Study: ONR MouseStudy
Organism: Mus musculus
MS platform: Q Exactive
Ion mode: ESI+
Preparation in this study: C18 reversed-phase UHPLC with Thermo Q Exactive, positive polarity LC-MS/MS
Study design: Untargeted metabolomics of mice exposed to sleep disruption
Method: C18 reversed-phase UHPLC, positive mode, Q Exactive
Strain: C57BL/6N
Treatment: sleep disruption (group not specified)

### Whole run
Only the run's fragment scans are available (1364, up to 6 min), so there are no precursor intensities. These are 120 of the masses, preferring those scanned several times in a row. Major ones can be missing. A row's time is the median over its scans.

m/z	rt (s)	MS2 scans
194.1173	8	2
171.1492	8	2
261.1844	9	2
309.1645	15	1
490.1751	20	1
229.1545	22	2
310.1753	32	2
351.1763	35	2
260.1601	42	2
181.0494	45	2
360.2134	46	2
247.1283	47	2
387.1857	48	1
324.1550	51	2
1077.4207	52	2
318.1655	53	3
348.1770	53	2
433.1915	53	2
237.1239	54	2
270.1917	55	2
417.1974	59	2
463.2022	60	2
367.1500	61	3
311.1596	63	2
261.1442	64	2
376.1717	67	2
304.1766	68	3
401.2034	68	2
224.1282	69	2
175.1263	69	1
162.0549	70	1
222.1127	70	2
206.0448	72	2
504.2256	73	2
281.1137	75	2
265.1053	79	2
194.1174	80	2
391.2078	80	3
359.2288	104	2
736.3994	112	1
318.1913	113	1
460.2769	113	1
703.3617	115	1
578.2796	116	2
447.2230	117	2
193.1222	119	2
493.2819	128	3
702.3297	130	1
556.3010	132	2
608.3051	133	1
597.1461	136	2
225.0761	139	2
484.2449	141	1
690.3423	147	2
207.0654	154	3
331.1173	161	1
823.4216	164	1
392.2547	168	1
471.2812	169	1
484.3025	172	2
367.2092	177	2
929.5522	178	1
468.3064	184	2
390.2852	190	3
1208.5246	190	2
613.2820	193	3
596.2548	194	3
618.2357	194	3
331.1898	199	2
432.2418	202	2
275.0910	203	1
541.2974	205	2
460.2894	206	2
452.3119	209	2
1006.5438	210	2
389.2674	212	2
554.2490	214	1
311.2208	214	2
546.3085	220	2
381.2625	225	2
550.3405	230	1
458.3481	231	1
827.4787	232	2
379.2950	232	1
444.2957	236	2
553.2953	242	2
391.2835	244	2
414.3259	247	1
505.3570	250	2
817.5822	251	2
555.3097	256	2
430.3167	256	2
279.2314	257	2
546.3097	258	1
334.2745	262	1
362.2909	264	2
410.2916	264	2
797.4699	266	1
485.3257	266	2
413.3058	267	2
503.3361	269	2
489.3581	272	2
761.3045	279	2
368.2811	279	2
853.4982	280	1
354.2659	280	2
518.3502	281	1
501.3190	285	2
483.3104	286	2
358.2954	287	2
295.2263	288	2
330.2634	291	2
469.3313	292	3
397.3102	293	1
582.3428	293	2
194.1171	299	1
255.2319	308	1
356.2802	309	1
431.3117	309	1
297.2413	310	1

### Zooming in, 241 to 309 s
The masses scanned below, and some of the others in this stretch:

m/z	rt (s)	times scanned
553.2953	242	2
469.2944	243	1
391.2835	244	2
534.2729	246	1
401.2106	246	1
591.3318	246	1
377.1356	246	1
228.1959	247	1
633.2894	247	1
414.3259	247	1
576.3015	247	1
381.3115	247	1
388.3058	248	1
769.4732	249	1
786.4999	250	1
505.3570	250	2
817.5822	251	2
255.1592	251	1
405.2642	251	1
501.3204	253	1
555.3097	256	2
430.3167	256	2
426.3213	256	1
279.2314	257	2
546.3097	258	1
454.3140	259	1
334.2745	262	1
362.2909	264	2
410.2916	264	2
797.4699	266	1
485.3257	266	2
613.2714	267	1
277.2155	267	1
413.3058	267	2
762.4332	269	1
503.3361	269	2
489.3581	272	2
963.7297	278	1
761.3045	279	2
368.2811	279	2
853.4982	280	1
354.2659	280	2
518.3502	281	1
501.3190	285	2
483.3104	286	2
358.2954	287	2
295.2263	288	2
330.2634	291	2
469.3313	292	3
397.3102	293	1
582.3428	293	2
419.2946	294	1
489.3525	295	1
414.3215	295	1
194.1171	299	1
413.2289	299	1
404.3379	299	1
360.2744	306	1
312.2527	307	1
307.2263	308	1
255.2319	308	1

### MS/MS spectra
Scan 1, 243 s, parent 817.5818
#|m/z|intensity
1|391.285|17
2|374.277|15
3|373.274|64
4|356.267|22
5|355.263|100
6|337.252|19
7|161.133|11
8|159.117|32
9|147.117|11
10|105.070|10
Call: The ion is C48H81O10+. Confidence 1.00. Class: Steroids and steroid derivatives.

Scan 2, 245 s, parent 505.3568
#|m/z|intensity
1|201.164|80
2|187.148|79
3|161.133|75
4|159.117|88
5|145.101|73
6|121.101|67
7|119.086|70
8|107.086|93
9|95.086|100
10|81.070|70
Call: Low-mass fragments fit 161.133 C12H17+, 159.117 C12H15+, 145.101 C11H13+, 107.086 C8H11+, 95.086 C7H11+. Formula candidates: C36H45N2+ 0.13.

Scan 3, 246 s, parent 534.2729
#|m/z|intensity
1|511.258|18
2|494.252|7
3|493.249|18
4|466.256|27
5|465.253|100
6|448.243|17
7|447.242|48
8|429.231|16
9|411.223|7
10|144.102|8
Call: No annotation.

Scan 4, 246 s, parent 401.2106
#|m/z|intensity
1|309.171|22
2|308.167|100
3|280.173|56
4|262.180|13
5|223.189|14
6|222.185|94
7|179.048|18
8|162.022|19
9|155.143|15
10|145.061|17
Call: C19H33N2O5S+; most likely C19H32N2O5S as [M+H]+. No structure assigned. Confidence 0.80.

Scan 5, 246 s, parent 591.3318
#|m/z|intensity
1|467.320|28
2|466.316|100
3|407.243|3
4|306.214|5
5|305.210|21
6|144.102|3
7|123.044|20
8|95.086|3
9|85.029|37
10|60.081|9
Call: Low-mass fragments fit 85.029 C4H5O2+, 60.081 C3H10N+.

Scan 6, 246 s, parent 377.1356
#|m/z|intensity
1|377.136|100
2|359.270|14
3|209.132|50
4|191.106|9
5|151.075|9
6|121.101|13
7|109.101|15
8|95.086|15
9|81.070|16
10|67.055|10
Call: C21H22NaO5+; most likely C21H22O5 as [M+Na]+. No structure assigned. Confidence 0.75.

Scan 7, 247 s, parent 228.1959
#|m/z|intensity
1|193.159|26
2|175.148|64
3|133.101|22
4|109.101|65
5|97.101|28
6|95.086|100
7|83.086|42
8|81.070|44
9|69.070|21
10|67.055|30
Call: The ion is C13H26NO2+. Confidence 1.00.

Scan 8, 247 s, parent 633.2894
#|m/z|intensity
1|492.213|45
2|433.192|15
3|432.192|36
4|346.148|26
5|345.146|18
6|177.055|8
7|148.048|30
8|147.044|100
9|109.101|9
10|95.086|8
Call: Low-mass fragments fit 109.101 C8H13+, 95.086 C7H11+.

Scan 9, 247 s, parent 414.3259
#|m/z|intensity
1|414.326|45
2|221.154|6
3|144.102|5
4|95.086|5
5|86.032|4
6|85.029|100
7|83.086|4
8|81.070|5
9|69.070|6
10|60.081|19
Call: Low-mass fragments fit 85.029 C4H5O2+, 81.070 C6H9+, 69.070 C5H9+, 60.081 C3H10N+.

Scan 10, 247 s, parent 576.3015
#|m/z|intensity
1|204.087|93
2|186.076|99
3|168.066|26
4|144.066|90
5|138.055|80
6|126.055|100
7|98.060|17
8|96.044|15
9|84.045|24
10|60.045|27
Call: Best ion formula, uncertain: C27H46NO12+. Confidence 0.75.

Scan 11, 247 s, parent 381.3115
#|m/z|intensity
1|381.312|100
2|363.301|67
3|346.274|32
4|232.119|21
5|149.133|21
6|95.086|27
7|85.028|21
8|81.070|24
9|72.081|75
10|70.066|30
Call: Assigned product ions: 363.301 C22H39N2O2+, 72.081 C4H10N+. The ion is C22H41N2O3+. Confidence 0.92.

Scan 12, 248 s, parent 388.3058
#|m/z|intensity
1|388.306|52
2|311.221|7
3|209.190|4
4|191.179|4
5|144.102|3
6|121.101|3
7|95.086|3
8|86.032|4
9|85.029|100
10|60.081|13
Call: Level 3: CAR 14:0;O | C21H41NO5 | [M+H]+.

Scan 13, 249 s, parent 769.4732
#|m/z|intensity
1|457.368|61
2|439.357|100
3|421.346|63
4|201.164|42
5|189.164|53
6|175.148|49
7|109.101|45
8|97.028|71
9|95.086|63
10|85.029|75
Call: Peaks explained: 457.368 C30H49O3+, 439.357 C30H47O2+, 189.164 C14H21+, 97.028 C5H5O2+, 95.086 C7H11+, 85.029 C4H5O2+. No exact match. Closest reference: Cauloside C, CC1(C)CCC2(C(=O)O)CCC3(C)C(=CCC4C5(C)CCC(OC6OCC(O)C(O)C6OC6OC(CO)C(O)C(O)C6O)C(C)(CO)C5CCC43C)C2C1 ([M+H]+ 767.4576), shifted by +2.0157 (+H2). Likely C41H68O13, observed as [M+H]+. The formula is firmer than the structure.

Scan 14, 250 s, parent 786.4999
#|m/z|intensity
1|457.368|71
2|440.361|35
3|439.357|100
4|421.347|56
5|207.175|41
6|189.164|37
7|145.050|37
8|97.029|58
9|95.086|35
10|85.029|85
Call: Appears at about the same time as scan 13, and the two masses fit one molecule, C41H68O13, as [M+H]+ there and [M+NH4]+ here. That would make the ion C41H72NO13+.

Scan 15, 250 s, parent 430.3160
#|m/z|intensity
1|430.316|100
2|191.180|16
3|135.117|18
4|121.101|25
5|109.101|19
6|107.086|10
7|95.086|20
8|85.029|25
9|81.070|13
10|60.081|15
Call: Fragment formulas: 121.101 C9H13+, 95.086 C7H11+, 85.029 C4H5O2+. [M+H]+ of CAR 16:1;O2, C23H43NO6 (rule-based lipid annotation).

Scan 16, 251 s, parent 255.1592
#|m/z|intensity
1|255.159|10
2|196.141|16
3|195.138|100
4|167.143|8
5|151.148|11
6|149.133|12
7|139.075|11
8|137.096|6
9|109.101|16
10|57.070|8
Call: Assigned product ions: 195.138 C12H19O2+, 109.101 C8H13+. C14H23O4+; most likely C14H22O4 as [M+H]+. No structure assigned. Confidence 0.90.

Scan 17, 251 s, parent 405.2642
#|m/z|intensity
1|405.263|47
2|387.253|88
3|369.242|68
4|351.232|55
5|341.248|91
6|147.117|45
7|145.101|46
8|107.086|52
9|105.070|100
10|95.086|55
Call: The ion is C24H37O5+. Confidence 1.00.

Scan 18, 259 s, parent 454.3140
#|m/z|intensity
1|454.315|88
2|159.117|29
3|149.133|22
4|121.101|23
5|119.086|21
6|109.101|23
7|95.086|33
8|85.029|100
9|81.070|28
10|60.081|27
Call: Assigned product ions: 95.086 C7H11+, 85.029 C4H5O2+. Level 3: CAR 18:3;O2 | C25H43NO6 | [M+H]+.

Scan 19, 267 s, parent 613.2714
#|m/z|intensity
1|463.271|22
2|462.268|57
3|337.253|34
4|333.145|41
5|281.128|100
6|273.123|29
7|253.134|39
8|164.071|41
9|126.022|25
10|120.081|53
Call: Low-mass fragments fit 120.081 C8H10N+.

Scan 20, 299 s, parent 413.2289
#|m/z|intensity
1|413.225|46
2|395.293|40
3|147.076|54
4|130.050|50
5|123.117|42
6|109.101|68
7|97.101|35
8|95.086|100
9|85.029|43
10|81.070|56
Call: Low-mass fragments fit 147.076 C5H11N2O3+, 130.050 C5H8NO3+, 109.101 C8H13+, 95.086 C7H11+, 81.070 C6H9+. Formula candidates: C20H33N2O7+ 0.20.

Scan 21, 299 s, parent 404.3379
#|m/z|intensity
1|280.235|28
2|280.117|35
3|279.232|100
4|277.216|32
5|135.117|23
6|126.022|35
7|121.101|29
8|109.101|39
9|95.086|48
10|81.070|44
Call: Fragment formulas: 109.101 C8H13+, 95.086 C7H11+, 81.070 C6H9+. C22H46NO5+; most likely C22H42O5 as [M+NH4]+. No structure assigned. Confidence 0.72.

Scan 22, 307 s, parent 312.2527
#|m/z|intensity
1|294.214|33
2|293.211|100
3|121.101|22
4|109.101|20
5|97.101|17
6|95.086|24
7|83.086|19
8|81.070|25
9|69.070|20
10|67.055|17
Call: Fragments: 95.086 C7H11+, 81.070 C6H9+. C18H34NO3+; most likely C18H30O3 as [M+NH4]+. No structure assigned. Confidence 0.73.

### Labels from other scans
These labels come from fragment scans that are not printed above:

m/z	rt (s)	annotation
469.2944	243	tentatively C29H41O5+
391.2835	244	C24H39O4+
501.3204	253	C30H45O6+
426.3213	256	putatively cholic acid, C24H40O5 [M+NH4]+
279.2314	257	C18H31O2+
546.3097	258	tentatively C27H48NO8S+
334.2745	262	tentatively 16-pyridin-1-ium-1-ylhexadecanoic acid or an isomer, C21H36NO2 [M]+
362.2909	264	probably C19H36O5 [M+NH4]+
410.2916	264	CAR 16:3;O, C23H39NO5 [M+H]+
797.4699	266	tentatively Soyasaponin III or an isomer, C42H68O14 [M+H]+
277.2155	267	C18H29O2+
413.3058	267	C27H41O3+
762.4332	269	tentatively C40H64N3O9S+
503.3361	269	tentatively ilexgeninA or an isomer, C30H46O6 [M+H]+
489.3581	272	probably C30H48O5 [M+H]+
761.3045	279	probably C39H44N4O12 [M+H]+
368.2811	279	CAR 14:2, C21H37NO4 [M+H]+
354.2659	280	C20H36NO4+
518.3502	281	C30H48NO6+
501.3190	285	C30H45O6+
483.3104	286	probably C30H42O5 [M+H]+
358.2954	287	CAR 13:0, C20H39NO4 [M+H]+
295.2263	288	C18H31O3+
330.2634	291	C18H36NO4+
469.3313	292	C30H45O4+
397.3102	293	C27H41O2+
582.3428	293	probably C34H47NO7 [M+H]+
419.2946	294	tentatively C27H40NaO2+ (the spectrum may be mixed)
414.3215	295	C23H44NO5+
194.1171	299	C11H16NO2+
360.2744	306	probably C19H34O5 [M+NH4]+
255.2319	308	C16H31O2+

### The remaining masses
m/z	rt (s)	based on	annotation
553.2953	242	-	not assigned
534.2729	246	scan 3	not assigned
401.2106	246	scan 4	probably C19H32N2O5S [M+H]+
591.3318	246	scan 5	not assigned
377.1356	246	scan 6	probably C21H22O5 [M+Na]+
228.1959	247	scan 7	C13H26NO2+
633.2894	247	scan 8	not assigned
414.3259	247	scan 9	not assigned
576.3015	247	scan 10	tentatively C27H46NO12+
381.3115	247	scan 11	C22H41N2O3+
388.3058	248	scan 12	CAR 14:0;O, C21H41NO5 [M+H]+
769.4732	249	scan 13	probably C41H68O13 [M+H]+
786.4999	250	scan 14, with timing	probably [M+NH4]+ of the molecule that gives 769.4732 (C41H68O13)
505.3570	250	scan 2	not assigned
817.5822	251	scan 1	C48H81O10+
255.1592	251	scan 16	probably C14H22O4 [M+H]+
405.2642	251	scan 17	C24H37O5+
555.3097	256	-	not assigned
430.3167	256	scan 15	CAR 16:1;O2, C23H43NO6 [M+H]+
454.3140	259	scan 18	CAR 18:3;O2, C25H43NO6 [M+H]+
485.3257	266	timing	probably [M+H-H2O]+ of the molecule that gives 503.3361 (tentatively ilexgeninA or an isomer)
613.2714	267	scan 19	not assigned
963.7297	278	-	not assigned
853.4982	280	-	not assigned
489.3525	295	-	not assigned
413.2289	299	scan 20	not assigned
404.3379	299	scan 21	probably C22H42O5 [M+NH4]+
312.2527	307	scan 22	probably C18H30O3 [M+NH4]+
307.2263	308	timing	probably [M+H-2H2O]+ of the molecule that gives 360.2744 (C19H34O5)

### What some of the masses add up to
- At 249 s, 2 masses probably come from one molecule, C41H68O13: 769.4732 [M+H]+ and 786.4999 [M+NH4]+.
- At 269 s, 2 masses probably come from one molecule, tentatively ilexgeninA or an isomer (C30H46O6): 503.3361 [M+H]+ and 485.3257 [M+H-H2O]+.
- At 306 s, 2 masses probably come from one molecule, C19H34O5: 360.2744 [M+NH4]+ and 307.2263 [M+H-2H2O]+.